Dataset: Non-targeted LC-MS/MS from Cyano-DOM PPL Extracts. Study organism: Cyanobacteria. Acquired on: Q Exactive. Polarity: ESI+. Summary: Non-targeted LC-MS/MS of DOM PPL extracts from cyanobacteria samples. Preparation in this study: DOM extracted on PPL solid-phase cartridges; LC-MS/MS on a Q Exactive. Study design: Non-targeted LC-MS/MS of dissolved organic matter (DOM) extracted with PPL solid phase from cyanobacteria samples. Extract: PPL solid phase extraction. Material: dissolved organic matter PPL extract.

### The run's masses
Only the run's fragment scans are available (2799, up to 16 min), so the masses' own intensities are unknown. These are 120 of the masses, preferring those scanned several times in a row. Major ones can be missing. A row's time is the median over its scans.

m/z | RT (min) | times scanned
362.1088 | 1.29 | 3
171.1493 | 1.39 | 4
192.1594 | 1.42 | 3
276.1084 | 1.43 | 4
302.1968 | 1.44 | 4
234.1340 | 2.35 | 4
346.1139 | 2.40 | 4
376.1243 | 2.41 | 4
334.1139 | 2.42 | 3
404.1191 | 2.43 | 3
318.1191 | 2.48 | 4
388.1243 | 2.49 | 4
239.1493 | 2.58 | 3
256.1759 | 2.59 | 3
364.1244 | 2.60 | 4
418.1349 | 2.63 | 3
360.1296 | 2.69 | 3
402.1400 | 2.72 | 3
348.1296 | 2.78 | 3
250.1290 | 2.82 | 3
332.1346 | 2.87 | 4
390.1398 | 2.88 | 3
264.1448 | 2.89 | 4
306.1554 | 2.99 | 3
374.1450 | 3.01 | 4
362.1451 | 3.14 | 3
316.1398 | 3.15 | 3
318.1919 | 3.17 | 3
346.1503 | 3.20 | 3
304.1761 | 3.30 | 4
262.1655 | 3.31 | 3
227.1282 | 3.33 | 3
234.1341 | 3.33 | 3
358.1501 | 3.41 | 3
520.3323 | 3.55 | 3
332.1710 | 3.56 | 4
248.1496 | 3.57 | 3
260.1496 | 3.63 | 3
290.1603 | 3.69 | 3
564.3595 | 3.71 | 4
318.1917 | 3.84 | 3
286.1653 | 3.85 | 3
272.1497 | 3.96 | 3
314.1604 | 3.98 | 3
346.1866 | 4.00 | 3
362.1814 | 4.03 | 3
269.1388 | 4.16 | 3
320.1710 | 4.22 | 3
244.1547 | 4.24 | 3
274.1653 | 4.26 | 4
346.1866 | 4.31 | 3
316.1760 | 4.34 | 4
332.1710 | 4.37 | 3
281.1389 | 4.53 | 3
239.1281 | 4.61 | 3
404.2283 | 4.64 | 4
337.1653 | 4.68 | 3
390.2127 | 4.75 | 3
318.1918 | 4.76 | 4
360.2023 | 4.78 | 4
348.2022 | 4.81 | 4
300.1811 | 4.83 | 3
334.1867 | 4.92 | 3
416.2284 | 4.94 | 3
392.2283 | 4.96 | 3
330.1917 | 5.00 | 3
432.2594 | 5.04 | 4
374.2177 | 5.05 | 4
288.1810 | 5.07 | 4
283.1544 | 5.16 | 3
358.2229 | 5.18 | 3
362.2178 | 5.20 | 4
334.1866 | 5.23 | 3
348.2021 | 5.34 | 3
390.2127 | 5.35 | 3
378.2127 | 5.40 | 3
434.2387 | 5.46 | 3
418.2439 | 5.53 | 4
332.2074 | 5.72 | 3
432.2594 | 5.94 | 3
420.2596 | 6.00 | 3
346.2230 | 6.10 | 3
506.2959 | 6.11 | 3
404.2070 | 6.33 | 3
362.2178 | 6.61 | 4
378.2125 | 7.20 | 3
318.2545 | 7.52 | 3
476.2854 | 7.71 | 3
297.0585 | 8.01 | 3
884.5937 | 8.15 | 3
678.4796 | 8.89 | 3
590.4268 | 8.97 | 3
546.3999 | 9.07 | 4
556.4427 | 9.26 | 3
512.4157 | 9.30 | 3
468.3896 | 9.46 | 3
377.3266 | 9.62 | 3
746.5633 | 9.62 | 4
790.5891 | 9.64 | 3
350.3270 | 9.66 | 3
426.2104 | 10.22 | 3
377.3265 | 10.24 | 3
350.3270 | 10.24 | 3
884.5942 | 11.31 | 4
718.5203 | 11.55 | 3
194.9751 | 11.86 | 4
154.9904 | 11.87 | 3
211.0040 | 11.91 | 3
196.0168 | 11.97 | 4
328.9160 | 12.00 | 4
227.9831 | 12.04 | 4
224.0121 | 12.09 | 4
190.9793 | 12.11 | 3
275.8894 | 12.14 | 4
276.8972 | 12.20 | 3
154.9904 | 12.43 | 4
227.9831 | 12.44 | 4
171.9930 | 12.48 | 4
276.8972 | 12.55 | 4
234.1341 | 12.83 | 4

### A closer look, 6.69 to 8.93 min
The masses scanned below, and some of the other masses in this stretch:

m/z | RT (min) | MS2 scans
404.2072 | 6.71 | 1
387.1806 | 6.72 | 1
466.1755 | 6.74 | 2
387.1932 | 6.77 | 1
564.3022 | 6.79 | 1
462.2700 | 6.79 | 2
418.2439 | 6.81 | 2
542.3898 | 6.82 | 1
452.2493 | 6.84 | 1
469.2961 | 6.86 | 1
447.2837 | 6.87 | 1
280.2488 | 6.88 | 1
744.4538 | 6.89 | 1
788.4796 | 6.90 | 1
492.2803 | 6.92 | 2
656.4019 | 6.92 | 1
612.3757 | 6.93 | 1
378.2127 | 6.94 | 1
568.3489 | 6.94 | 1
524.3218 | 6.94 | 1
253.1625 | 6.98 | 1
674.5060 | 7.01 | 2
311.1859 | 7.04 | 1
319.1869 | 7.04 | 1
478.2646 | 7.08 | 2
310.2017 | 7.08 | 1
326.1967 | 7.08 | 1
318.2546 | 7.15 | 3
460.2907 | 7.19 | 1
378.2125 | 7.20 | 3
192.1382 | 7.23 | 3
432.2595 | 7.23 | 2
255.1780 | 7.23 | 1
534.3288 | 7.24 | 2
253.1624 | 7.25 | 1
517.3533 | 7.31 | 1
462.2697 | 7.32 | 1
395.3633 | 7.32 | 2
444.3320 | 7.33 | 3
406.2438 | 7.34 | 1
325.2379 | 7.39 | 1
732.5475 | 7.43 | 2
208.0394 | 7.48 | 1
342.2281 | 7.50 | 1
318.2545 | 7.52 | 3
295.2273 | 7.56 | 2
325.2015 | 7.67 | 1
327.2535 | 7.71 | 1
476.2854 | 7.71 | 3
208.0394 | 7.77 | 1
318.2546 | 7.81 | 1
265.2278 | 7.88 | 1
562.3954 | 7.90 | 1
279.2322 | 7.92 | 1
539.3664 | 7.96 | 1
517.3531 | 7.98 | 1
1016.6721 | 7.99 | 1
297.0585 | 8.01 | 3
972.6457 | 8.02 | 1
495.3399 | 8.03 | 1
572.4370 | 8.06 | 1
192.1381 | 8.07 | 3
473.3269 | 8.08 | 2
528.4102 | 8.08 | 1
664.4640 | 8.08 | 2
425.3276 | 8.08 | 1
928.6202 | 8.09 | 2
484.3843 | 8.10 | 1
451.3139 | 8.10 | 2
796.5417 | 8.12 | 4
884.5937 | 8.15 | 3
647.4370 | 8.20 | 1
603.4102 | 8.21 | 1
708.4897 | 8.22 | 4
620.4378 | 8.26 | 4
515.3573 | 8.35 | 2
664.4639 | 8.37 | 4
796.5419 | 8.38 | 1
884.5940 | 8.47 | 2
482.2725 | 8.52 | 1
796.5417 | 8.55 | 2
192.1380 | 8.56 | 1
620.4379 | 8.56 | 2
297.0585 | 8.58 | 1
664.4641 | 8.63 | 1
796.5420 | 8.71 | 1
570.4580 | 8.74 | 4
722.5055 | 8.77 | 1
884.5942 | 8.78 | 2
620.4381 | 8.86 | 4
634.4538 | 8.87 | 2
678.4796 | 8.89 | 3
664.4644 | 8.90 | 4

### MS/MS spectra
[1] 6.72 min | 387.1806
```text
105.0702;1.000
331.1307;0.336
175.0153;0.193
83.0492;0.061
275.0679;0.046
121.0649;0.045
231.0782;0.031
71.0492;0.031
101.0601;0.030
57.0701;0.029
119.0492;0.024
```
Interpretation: [M+H]+ of C22H26O6; best candidate, uncertain: Cc1ccc(C2OC3COC(c4ccc(C)cc4)OC3C(C(O)CO)O2)cc1.
Structure candidates for C22H26O6 [M+H]+, most likely first:
- Cc1ccc(C2OC3COC(c4ccc(C)cc4)OC3C(C(O)CO)O2)cc1 (50%)
- Cc1ccc(C2OCC(C(O)C(O)C3COC(c4ccc(C)cc4)O3)O2)cc1 (5%)
- something else (45%)

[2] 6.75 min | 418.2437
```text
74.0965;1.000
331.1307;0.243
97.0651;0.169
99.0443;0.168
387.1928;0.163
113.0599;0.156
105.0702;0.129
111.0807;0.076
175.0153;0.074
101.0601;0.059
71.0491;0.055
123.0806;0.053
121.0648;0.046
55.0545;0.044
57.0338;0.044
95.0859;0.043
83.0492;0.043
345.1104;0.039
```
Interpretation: Best ion formula, uncertain: C20H36NO8+. This scan alone may not settle the call.

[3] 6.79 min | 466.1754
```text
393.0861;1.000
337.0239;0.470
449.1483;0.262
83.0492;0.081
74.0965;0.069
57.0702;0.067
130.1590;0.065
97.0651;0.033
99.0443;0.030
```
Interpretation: Neutral losses: NH3 to 449.1483. Low-mass fragments fit 130.1590 C8H20N+, 74.0965 C4H12N+, 57.0702 C4H9+. Formula candidates: C28H24N3O4+, score 0.41. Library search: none.

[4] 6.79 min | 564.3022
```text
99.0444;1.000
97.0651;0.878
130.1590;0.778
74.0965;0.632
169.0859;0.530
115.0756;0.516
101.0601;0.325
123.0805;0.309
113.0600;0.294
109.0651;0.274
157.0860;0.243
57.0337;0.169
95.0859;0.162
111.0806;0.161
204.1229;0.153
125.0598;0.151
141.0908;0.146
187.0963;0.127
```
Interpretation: Low-mass fragments fit 130.1590 C8H20N+, 101.0601 C5H9O2+, 99.0444 C5H7O2+, 74.0965 C4H12N+, 57.0337 C3H5O+. Formula candidates: C26H46NO12+, score 0.43. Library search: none.

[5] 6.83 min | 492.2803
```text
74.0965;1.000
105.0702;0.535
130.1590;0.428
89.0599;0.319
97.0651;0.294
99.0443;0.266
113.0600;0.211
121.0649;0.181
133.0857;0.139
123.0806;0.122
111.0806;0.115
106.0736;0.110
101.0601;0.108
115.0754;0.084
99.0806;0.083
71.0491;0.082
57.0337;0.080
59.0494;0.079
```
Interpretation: Low-mass fragments fit 130.1590 C8H20N+, 105.0702 C8H9+, 97.0651 C6H9O+, 89.0599 C4H9O2+, 74.0965 C4H12N+. Possible markers: 89.0599 (polyethylene glycol unit). Formula candidates: C23H42NO10+, score 0.38. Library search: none.

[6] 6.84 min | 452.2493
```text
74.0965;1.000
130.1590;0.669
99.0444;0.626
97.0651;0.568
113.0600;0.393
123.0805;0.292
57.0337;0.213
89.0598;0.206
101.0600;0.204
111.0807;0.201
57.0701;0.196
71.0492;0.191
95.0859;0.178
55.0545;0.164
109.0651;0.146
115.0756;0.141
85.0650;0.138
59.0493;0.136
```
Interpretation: Low-mass fragments fit 130.1590 C8H20N+, 89.0598 C4H9O2+, 74.0965 C4H12N+, 57.0701 C4H9+, 57.0337 C3H5O+. Possible markers: 89.0598 (polyethylene glycol unit). Formula candidates: C20H38NO10+, score 0.52. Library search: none.

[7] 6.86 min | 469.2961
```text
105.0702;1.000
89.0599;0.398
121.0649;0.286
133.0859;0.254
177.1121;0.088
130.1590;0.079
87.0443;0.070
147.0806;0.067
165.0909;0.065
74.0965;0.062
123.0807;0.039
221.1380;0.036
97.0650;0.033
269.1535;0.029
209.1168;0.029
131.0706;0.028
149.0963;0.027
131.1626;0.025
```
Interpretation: Low-mass fragments fit 130.1590 C8H20N+, 105.0702 C8H9+, 89.0599 C4H9O2+, 87.0443 C4H7O2+, 74.0965 C4H12N+. Possible markers: 89.0599 (polyethylene glycol unit). No formula scored well. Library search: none.

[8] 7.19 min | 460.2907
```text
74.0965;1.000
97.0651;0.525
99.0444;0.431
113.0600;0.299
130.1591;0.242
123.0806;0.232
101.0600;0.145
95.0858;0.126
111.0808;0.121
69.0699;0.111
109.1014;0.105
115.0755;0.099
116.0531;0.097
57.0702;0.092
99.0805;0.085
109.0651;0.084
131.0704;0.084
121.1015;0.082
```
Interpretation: Best ion formula, uncertain: C23H42NO8+. This scan alone may not settle the call.

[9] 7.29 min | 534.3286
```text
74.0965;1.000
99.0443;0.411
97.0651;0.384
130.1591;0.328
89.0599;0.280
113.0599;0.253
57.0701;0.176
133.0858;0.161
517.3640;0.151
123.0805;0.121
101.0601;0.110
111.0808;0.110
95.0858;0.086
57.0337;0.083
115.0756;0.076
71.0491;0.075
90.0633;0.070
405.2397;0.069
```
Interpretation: Best ion formula, uncertain: C26H48NO10+.

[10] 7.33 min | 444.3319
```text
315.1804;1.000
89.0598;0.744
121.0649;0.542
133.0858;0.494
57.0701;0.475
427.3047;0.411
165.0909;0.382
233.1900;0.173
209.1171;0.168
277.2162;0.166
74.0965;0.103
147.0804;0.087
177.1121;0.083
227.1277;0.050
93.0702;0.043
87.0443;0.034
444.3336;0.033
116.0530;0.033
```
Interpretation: The ion is C24H46NO6+.

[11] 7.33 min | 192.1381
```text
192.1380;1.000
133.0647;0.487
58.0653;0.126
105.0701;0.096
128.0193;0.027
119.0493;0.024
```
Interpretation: The ion is C12H18NO+.

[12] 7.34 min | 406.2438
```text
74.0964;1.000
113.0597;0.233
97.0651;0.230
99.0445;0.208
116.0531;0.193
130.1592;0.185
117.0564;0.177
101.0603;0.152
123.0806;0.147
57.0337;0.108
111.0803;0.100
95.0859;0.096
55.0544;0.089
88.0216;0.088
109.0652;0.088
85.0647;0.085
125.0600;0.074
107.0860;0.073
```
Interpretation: The ion is C19H36NO8+.

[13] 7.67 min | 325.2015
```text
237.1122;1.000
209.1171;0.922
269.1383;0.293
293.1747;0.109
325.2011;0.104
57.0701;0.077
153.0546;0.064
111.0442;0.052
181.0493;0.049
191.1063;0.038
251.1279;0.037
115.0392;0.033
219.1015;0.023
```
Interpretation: Neutral losses: CH4O to 293.1747, C4H8 to 269.1383. Likely formula C18H28O5 ([M+H]+, ion C18H29O5+).

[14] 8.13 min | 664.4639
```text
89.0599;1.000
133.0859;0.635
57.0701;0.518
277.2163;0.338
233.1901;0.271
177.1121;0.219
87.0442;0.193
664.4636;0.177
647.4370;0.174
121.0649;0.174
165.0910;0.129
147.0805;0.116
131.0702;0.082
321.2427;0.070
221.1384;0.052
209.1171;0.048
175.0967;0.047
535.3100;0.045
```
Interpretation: Level 3: related to the [M+NH4]+ ion of Nonoxynol-9, CCCCCCCCCc1ccc(OCCOCCOCCOCCOCCOCCOCCOCCOCCO)cc1, with +CH2O (+30.0106 Da). That gives C34H62O11 ([M+NH4]+). The scaffold is a hypothesis.

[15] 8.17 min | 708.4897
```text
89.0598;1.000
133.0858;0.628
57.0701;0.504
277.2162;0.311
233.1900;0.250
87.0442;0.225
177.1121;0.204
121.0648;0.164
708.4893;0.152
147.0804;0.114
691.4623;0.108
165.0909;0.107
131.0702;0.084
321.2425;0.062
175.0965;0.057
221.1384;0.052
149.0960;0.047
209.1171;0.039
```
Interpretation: Likely formula C36H66O12 ([M+NH4]+, ion C36H70NO12+).
Structure candidates for C36H66O12 [M+NH4]+, most likely first:
- Octoxynol-11, CC(C)(C)CC(C)(C)c1ccc(OCCOCCOCCOCCOCCOCCOCCOCCOCCOCCOCCO)cc1 (62%)
- CCCCCCCCc1ccc(OCCOCCOCCOCCOCCOCCOCCOCCOCCOCCOCCO)cc1 (3%)
- something else (35%)

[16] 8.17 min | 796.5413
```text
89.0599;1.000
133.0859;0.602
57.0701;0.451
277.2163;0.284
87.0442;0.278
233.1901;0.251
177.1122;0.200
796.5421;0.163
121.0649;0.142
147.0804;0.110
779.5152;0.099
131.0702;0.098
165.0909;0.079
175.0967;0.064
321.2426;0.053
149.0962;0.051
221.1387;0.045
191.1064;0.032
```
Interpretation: Likely formula C40H74O14 ([M+NH4]+, ion C40H78NO14+). Class: Benzene and substituted derivatives.
Structure candidates for C40H74O14 [M+NH4]+, most likely first:
- Triton X-100.13, CC(C)(C)CC(C)(C)c1ccc(OCCOCCOCCOCCOCCOCCOCCOCCOCCOCCOCCOCCOCCO)cc1 (48%)
- CCCCCCCCc1ccc(OCCOCCOCCOCCOCCOCCOCCOCCOCCOCCOCCOCCOCCO)cc1 (15%)
- something else (37%)

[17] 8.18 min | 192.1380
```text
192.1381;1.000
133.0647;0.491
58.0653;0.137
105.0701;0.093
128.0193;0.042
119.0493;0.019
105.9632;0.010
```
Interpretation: The ion is C12H18NO+.

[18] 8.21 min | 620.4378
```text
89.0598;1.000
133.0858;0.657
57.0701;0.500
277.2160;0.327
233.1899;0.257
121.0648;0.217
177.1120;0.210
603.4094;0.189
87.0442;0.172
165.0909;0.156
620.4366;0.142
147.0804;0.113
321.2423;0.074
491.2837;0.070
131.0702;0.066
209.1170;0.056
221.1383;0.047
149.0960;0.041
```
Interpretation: Level 3: related to the [M+NH4]+ ion of Nonoxynol-9, CCCCCCCCCc1ccc(OCCOCCOCCOCCOCCOCCOCCOCCOCCO)cc1, with -CH2 (-14.0157 Da). So [M+NH4]+ of C32H58O10. Suggests one CH2 fewer (demethylated form or lower homolog).

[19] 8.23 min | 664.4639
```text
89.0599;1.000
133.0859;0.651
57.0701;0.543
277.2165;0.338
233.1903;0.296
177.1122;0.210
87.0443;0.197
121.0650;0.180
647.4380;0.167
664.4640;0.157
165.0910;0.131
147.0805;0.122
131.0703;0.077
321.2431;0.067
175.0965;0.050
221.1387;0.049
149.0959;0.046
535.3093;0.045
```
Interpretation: Level 3: related to the [M+NH4]+ ion of Nonoxynol-9, CCCCCCCCCc1ccc(OCCOCCOCCOCCOCCOCCOCCOCCOCCO)cc1, with +CH2O (+30.0106 Da). That gives C34H62O11 ([M+NH4]+). The link is tentative.

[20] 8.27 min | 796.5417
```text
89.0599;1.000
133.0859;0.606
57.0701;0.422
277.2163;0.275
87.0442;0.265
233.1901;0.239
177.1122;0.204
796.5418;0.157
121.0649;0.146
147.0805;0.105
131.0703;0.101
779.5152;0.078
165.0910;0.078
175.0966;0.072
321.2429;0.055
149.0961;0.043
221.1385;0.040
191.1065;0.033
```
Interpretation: Likely formula C40H74O14 ([M+NH4]+, ion C40H78NO14+).
Structure candidates for C40H74O14 [M+NH4]+, most likely first:
- Triton X-100.13, CC(C)(C)CC(C)(C)c1ccc(OCCOCCOCCOCCOCCOCCOCCOCCOCCOCCOCCOCCOCCO)cc1 (48%)
- CCCCCCCCc1ccc(OCCOCCOCCOCCOCCOCCOCCOCCOCCOCCOCCOCCOCCO)cc1 (15%)
- something else (37%)

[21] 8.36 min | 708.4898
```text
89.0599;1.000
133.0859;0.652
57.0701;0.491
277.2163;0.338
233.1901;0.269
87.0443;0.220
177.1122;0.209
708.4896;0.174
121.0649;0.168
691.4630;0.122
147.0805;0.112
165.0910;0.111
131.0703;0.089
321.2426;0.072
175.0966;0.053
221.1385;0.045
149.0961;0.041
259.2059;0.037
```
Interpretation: Likely formula C36H66O12 ([M+NH4]+, ion C36H70NO12+).
Structure candidates for C36H66O12 [M+NH4]+, most likely first:
- Octoxynol-11, CC(C)(C)CC(C)(C)c1ccc(OCCOCCOCCOCCOCCOCCOCCOCCOCCOCCOCCO)cc1 (62%)
- CCCCCCCCc1ccc(OCCOCCOCCOCCOCCOCCOCCOCCOCCOCCOCCO)cc1 (3%)
- something else (35%)

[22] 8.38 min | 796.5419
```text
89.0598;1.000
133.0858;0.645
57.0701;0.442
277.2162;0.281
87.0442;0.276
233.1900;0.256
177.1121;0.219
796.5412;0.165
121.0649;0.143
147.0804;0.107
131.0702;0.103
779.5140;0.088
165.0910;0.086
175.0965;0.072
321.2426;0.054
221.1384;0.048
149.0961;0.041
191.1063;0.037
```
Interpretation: Likely formula C40H74O14 ([M+NH4]+, ion C40H78NO14+).
Structure candidates for C40H74O14 [M+NH4]+, most likely first:
- Triton X-100.13, CC(C)(C)CC(C)(C)c1ccc(OCCOCCOCCOCCOCCOCCOCCOCCOCCOCCOCCOCCOCCO)cc1 (48%)
- CCCCCCCCc1ccc(OCCOCCOCCOCCOCCOCCOCCOCCOCCOCCOCCOCCOCCO)cc1 (15%)
- something else (37%)

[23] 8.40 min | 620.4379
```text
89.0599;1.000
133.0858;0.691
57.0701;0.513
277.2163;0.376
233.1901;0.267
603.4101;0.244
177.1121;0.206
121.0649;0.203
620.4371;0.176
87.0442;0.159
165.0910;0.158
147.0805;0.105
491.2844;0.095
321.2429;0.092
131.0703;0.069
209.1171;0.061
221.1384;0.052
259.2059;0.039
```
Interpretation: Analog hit: Nonoxynol-9 | CCCCCCCCCc1ccc(OCCOCCOCCOCCOCCOCCOCCOCCOCCO)cc1 | [M+NH4]+ | delta -14.0157 | -CH2. So [M+NH4]+ of C32H58O10. Reads as one CH2 fewer (demethylated form or lower homolog).

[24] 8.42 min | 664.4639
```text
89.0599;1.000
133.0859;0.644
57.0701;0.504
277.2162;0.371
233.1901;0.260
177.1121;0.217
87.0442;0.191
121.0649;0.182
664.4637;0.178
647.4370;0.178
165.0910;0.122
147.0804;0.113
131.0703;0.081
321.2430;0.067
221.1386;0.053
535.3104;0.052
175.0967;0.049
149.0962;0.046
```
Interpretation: Level 3: related to the [M+NH4]+ ion of Nonoxynol-9, CCCCCCCCCc1ccc(OCCOCCOCCOCCOCCOCCOCCOCCOCCO)cc1, with +CH2O (+30.0106 Da). Ion C34H66NO11+, neutral C34H62O11. The formula is firmer than the structure.

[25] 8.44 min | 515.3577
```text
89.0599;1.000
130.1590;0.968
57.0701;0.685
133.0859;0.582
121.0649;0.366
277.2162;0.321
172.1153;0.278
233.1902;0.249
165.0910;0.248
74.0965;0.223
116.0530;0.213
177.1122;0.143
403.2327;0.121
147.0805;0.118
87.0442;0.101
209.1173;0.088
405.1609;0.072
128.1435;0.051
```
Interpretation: The ion is C28H51O8+. This ion alone may not settle the call.

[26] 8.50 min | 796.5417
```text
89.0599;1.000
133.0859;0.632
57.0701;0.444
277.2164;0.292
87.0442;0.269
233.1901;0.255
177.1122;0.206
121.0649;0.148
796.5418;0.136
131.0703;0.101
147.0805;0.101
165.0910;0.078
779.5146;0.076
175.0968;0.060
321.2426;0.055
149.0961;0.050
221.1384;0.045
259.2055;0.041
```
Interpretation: Likely formula C40H74O14 ([M+NH4]+, ion C40H78NO14+).
Structure candidates for C40H74O14 [M+NH4]+, most likely first:
- Triton X-100.13, CC(C)(C)CC(C)(C)c1ccc(OCCOCCOCCOCCOCCOCCOCCOCCOCCOCCOCCOCCOCCO)cc1 (48%)
- CCCCCCCCc1ccc(OCCOCCOCCOCCOCCOCCOCCOCCOCCOCCOCCOCCOCCO)cc1 (15%)
- something else (37%)

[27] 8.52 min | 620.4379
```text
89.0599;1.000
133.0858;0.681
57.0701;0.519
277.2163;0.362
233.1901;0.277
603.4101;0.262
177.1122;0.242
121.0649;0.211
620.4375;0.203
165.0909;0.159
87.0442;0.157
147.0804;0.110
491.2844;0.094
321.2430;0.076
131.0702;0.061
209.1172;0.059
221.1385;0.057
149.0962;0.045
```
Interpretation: Level 3: related to the [M+NH4]+ ion of Nonoxynol-9, CCCCCCCCCc1ccc(OCCOCCOCCOCCOCCOCCOCCOCCOCCO)cc1, with -CH2 (-14.0157 Da). Ion C32H62NO10+, neutral C32H58O10. Most simply one CH2 fewer (demethylated form or lower homolog), position undetermined. The formula is firmer than the structure.

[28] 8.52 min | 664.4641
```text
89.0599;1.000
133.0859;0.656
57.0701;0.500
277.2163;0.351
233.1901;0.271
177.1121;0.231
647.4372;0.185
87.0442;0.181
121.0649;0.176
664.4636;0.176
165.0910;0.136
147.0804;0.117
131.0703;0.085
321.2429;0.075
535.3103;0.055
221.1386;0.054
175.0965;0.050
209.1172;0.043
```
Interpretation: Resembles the [M+NH4]+ spectrum of Nonoxynol-9 (CCCCCCCCCc1ccc(OCCOCCOCCOCCOCCOCCOCCOCCOCCO)cc1, m/z 634.4525); the precursor differs by +CH2O. Formula C34H62O11, [M+NH4]+. The formula is firmer than the structure.

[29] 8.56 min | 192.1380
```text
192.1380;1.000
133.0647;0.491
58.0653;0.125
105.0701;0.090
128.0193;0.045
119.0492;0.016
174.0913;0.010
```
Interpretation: The ion is C12H18NO+.

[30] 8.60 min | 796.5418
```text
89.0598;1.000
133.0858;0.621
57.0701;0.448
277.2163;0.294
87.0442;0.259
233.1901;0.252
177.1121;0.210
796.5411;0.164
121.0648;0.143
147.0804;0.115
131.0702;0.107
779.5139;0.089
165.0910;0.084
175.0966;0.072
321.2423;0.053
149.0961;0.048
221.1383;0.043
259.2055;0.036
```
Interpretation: Likely formula C40H74O14 ([M+NH4]+, ion C40H78NO14+). Class: Benzene and substituted derivatives.
Structure candidates for C40H74O14 [M+NH4]+, most likely first:
- Triton X-100.13, CC(C)(C)CC(C)(C)c1ccc(OCCOCCOCCOCCOCCOCCOCCOCCOCCOCCOCCOCCOCCO)cc1 (48%)
- CCCCCCCCc1ccc(OCCOCCOCCOCCOCCOCCOCCOCCOCCOCCOCCOCCOCCO)cc1 (15%)
- something else (37%)

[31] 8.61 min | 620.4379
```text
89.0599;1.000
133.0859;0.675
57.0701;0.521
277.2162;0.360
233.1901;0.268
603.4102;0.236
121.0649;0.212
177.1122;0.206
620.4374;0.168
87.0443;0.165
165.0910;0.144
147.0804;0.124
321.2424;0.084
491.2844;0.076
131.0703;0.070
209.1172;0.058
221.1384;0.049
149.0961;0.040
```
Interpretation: Level 3: related to the [M+NH4]+ ion of Nonoxynol-9, CCCCCCCCCc1ccc(OCCOCCOCCOCCOCCOCCOCCOCCOCCO)cc1, with -CH2 (-14.0157 Da). So [M+NH4]+ of C32H58O10. Probably one CH2 fewer (demethylated form or lower homolog); the site is not known. Treat the relationship as a lead only.

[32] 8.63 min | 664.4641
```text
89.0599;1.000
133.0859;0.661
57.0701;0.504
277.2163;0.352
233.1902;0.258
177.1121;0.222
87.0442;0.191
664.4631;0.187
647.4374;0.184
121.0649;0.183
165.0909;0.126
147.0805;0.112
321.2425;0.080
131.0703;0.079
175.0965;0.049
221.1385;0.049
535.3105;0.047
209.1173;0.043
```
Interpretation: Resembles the [M+NH4]+ spectrum of Nonoxynol-9 (CCCCCCCCCc1ccc(OCCOCCOCCOCCOCCOCCOCCOCCOCCO)cc1, m/z 634.4525); the precursor differs by +CH2O. That gives C34H62O11 ([M+NH4]+). The scaffold is a hypothesis.

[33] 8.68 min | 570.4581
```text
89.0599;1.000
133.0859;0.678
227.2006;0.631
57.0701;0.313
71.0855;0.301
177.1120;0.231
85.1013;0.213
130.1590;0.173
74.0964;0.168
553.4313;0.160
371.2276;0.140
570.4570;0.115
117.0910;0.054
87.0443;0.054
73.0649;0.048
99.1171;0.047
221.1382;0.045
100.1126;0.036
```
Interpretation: The ion is C29H64NO9+.

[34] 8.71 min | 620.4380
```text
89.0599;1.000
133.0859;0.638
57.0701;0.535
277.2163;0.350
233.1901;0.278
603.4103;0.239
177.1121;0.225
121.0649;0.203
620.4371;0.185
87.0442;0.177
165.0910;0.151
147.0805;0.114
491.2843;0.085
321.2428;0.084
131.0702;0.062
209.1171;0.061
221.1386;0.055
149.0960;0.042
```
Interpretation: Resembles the [M+NH4]+ spectrum of Nonoxynol-9 (CCCCCCCCCc1ccc(OCCOCCOCCOCCOCCOCCOCCOCCOCCO)cc1, m/z 634.4525); the precursor differs by -CH2. Ion C32H62NO10+, neutral C32H58O10. Likely change: one CH2 fewer (demethylated form or lower homolog).

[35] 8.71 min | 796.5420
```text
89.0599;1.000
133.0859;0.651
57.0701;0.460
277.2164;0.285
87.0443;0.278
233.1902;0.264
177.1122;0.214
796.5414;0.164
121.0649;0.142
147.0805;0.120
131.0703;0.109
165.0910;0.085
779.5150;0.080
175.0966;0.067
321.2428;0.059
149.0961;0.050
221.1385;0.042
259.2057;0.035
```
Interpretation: Likely formula C40H74O14 ([M+NH4]+, ion C40H78NO14+).
Structure candidates for C40H74O14 [M+NH4]+, most likely first:
- Triton X-100.13, CC(C)(C)CC(C)(C)c1ccc(OCCOCCOCCOCCOCCOCCOCCOCCOCCOCCOCCOCCOCCO)cc1 (48%)
- CCCCCCCCc1ccc(OCCOCCOCCOCCOCCOCCOCCOCCOCCOCCOCCOCCOCCO)cc1 (15%)
- something else (37%)

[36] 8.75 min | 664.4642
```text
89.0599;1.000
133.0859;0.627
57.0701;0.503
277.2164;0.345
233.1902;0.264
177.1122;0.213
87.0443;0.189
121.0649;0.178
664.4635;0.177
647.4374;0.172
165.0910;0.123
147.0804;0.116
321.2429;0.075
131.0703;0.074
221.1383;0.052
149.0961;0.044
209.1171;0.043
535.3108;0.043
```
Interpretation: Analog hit: Nonoxynol-9 | CCCCCCCCCc1ccc(OCCOCCOCCOCCOCCOCCOCCOCCOCCO)cc1 | [M+NH4]+ | delta +30.0106 | +CH2O. Likely C34H62O11, observed as [M+NH4]+. The scaffold is a hypothesis.

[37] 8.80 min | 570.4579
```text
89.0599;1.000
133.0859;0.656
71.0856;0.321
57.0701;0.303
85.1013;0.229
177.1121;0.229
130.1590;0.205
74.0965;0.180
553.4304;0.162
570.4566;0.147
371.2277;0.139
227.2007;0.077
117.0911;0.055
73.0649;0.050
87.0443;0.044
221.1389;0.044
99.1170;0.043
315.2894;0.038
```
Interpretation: The ion is C29H64NO9+.

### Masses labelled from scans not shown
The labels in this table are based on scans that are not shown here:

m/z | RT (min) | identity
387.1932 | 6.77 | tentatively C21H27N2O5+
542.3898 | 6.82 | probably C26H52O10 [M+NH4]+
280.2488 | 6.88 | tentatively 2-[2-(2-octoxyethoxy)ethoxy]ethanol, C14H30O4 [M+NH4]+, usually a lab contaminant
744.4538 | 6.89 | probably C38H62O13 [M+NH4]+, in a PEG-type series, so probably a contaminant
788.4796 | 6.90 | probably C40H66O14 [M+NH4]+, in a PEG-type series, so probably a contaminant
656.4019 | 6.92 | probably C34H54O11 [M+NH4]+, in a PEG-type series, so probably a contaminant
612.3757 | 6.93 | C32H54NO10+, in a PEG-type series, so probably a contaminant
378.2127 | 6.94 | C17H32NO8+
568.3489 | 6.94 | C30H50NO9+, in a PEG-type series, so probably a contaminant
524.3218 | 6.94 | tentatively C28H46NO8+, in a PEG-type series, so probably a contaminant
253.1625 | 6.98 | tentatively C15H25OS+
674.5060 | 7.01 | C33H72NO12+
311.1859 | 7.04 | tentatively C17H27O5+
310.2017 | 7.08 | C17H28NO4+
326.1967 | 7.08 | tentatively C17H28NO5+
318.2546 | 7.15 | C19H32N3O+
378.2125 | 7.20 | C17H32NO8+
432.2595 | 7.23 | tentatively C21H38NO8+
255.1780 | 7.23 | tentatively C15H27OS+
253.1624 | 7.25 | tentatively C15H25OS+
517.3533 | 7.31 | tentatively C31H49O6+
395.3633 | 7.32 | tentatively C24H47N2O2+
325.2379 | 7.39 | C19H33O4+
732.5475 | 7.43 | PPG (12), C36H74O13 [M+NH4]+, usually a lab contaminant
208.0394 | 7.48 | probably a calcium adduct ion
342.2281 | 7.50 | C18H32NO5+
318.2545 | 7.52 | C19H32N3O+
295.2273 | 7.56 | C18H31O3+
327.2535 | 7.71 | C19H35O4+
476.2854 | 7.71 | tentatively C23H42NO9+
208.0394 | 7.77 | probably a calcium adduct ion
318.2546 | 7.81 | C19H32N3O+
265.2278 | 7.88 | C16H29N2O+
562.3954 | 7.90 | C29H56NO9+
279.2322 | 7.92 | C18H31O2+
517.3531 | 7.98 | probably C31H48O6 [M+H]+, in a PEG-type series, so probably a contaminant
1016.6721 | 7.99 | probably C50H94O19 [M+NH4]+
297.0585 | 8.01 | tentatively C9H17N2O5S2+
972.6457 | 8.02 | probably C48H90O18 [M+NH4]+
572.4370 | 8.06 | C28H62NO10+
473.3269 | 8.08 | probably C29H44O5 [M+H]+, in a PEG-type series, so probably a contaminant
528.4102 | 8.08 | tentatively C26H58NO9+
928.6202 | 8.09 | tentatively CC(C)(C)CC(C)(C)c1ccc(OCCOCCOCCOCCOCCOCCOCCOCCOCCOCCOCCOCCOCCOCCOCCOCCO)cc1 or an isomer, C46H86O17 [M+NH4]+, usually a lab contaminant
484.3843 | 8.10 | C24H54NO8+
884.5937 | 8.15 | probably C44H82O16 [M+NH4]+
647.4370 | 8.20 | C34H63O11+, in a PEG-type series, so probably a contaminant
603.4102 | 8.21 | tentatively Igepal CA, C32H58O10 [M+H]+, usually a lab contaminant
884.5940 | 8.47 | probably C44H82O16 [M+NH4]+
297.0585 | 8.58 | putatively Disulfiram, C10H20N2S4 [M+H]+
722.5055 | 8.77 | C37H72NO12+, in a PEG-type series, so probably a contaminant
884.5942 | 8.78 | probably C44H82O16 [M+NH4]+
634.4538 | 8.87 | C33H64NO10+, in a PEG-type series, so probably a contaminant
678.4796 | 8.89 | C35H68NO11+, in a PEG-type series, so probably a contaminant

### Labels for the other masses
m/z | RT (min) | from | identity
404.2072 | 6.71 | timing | probably [M+NH4]+ of the molecule that gives 387.1806 (C22H26O6)
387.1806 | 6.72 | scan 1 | tentatively Cc1ccc(C2OC3COC(c4ccc(C)cc4)OC3C(C(O)CO)O2)cc1, C22H26O6 [M+H]+
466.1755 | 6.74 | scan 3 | not assigned
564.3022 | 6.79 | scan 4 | not assigned
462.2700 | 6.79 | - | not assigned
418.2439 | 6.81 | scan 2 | tentatively C20H36NO8+
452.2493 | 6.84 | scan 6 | not assigned
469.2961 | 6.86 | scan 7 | not assigned
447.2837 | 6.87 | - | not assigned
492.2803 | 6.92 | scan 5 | not assigned
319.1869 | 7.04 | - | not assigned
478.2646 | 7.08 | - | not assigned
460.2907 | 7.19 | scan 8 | tentatively C23H42NO8+
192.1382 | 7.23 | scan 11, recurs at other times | C12H18NO+ (perhaps background, or a peak's tail)
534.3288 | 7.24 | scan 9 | tentatively C26H48NO10+
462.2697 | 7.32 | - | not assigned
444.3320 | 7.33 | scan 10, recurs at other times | C24H46NO6+ (perhaps background, or a peak's tail)
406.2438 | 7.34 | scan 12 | C19H36NO8+
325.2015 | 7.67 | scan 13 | probably C18H28O5 [M+H]+
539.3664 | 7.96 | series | likely an ethoxylated polymer, one of a series with steps of C2H4O
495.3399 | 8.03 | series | likely an ethoxylated polymer, one of a series with steps of C2H4O
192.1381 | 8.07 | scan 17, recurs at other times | C12H18NO+ (perhaps background, or a peak's tail)
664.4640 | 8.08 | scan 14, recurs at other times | probably C34H62O11 [M+NH4]+ (perhaps background, or a peak's tail)
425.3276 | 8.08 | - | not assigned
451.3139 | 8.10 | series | likely an ethoxylated polymer, one of a series with steps of C2H4O
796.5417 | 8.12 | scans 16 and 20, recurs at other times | probably C40H74O14 [M+NH4]+ (perhaps background, or a peak's tail)
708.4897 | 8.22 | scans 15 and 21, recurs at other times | probably C36H66O12 [M+NH4]+ (perhaps background, or a peak's tail)
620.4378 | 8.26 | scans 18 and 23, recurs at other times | probably C32H58O10 [M+NH4]+ (perhaps background, or a peak's tail)
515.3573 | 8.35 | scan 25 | probably C28H51O8+, in a PEG-type series, so probably a contaminant
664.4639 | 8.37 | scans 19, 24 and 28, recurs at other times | probably C34H62O11 [M+NH4]+ (perhaps background, or a peak's tail)
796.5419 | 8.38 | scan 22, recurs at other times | probably C40H74O14 [M+NH4]+ (perhaps background, or a peak's tail)
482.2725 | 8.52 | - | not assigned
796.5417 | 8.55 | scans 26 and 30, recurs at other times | probably C40H74O14 [M+NH4]+ (perhaps background, or a peak's tail)
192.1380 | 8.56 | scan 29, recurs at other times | C12H18NO+ (perhaps background, or a peak's tail)
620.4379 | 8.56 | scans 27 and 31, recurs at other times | probably C32H58O10 [M+NH4]+ (perhaps background, or a peak's tail)
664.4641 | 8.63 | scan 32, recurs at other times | probably C34H62O11 [M+NH4]+ (perhaps background, or a peak's tail)
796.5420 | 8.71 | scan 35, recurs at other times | probably C40H74O14 [M+NH4]+ (perhaps background, or a peak's tail)
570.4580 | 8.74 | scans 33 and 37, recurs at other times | C29H64NO9+ (perhaps background, or a peak's tail)
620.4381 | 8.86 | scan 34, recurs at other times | probably C32H58O10 [M+NH4]+ (perhaps background, or a peak's tail)
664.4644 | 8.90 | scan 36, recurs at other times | probably C34H62O11 [M+NH4]+ (perhaps background, or a peak's tail)

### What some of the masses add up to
- At 6.72 min, 2 masses probably come from one molecule, tentatively Cc1ccc(C2OC3COC(c4ccc(C)cc4)OC3C(C(O)CO)O2)cc1 (C22H26O6): 387.1806 [M+H]+ and 404.2072 [M+NH4]+.